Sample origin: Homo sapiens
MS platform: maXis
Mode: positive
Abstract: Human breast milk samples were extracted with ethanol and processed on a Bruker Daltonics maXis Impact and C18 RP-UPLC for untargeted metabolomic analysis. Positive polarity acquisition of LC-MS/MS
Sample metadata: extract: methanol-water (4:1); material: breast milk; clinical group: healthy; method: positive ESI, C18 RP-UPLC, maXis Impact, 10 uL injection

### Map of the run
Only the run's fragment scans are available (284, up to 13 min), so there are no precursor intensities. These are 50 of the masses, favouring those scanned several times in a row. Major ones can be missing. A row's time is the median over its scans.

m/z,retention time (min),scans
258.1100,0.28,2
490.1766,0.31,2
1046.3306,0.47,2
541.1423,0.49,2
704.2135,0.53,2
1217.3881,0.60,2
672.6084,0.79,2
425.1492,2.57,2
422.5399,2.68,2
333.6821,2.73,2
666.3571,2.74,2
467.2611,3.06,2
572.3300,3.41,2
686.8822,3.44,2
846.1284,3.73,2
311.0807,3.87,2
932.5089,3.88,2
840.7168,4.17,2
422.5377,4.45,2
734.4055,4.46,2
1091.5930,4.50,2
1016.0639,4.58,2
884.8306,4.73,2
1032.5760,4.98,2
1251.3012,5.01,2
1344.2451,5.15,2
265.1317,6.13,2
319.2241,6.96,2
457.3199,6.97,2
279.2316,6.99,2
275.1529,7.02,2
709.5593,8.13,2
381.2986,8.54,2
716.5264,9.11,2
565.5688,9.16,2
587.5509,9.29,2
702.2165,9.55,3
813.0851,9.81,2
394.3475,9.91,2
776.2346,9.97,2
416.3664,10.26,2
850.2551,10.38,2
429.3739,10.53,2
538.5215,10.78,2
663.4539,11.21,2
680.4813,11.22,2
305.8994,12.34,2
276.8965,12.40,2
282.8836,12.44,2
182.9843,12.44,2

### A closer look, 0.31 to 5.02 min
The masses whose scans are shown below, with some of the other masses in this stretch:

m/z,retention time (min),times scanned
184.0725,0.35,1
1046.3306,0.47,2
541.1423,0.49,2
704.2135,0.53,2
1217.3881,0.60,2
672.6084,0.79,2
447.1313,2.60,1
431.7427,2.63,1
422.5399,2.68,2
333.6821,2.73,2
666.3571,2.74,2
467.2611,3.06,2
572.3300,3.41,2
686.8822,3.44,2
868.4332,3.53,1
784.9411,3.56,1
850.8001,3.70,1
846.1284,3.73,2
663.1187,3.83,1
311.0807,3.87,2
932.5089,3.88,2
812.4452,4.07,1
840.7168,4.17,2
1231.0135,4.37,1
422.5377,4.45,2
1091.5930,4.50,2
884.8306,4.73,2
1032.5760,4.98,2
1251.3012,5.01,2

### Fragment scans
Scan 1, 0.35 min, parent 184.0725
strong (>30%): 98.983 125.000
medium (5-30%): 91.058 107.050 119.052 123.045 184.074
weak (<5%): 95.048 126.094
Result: Composition C5H15NO4P+; not identified further. A better scan would help confirm this.
Peaks:
184.074 C5H15NO4P+ (precursor)
125.000 C2H6O4P+
98.983 H4O4P+

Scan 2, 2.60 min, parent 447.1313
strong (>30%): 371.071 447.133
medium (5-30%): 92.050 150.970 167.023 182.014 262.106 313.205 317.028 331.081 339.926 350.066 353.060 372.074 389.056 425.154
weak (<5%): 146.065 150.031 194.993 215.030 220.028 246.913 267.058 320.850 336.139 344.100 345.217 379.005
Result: Composition C18H24N4NaO6S+; not identified further. This ion alone may not settle the call.

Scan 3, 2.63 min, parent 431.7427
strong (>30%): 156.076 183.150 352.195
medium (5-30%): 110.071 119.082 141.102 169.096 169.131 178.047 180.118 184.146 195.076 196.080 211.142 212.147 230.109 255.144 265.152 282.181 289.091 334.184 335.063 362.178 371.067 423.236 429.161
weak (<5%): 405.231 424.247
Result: Small ions: 156.076 C6H10N3O2+, 119.082 C4H11N2O2+, 110.071 C5H8N3+. Often a marker: 110.071 (histidine immonium); isomers are possible.

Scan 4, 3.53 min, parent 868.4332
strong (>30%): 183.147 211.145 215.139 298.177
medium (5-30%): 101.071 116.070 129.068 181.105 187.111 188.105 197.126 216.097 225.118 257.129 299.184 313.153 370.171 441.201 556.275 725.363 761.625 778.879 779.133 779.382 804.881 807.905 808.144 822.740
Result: Small ions: 116.070 C5H10NO2+, 101.071 C4H9N2O+.

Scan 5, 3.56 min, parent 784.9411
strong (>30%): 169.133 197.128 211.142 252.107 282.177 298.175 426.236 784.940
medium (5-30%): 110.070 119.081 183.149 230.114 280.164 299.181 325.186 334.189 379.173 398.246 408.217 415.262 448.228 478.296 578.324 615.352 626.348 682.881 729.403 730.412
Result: Small ions: 119.081 C4H11N2O2+, 110.070 C5H8N3+. Often a marker: 110.070 (histidine immonium); isomers are possible.

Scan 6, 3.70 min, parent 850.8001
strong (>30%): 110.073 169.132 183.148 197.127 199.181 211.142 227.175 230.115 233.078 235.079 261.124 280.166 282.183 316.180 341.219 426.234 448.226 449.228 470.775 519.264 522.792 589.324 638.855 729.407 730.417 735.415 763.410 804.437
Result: Unassigned.

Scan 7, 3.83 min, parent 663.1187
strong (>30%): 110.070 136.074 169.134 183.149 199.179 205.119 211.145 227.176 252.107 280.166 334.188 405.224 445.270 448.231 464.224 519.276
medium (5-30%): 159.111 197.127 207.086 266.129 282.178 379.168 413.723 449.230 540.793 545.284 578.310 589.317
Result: Small ions: 169.134 C9H17N2O+.

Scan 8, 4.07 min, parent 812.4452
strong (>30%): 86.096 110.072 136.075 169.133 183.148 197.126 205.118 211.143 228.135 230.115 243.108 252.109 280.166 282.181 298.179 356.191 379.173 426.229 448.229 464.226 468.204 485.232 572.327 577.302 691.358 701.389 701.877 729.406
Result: Small ions: 86.096 C5H12N+. Often a marker: 86.096 (leucine or isoleucine immonium); isomers are possible.

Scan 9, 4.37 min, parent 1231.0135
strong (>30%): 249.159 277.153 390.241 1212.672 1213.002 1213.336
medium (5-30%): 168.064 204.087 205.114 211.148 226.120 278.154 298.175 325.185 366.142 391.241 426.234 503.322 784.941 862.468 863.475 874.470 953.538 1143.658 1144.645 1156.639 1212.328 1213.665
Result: Precursor loses H2O to 1213.002.

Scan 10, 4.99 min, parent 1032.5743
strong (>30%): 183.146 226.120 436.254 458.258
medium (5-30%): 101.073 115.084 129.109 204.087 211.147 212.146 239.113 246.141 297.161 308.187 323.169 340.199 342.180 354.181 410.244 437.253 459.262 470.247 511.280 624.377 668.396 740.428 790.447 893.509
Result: Tentative composition C51H86NO20+.
Peaks:
893.509 C44H77O18+
790.447 C35H68NO18+
740.428 C31H66NO18+
624.377 C33H54NO10+
470.247 C34H32NO+
458.258 C19H40NO11+
437.253 C24H37O7+
436.254 C20H38NO9+
410.244 C26H34O4+•
354.181 C22H26O4+•
323.169 C14H27O8+
246.141 C19H18+•
239.113 C9H19O7+
226.120 C12H18O4+•
211.147 C16H19+
204.087 C8H14NO5+

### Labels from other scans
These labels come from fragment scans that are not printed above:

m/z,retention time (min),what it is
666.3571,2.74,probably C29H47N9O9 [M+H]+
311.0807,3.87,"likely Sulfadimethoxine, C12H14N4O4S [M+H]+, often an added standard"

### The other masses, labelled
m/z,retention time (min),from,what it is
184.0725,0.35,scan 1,probably C5H15NO4P+
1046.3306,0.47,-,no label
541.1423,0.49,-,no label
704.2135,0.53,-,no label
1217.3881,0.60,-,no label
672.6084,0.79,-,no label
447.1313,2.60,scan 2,probably C18H24N4NaO6S+
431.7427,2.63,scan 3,no label
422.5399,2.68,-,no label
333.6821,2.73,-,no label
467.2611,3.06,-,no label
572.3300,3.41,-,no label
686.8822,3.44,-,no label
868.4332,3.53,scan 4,no label
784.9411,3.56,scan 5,no label
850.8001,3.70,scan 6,no label
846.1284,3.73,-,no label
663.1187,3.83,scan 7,no label
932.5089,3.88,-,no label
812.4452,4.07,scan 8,no label
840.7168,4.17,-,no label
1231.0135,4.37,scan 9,no label
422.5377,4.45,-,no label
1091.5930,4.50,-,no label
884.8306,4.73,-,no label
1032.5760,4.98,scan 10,tentatively C51H86NO20+
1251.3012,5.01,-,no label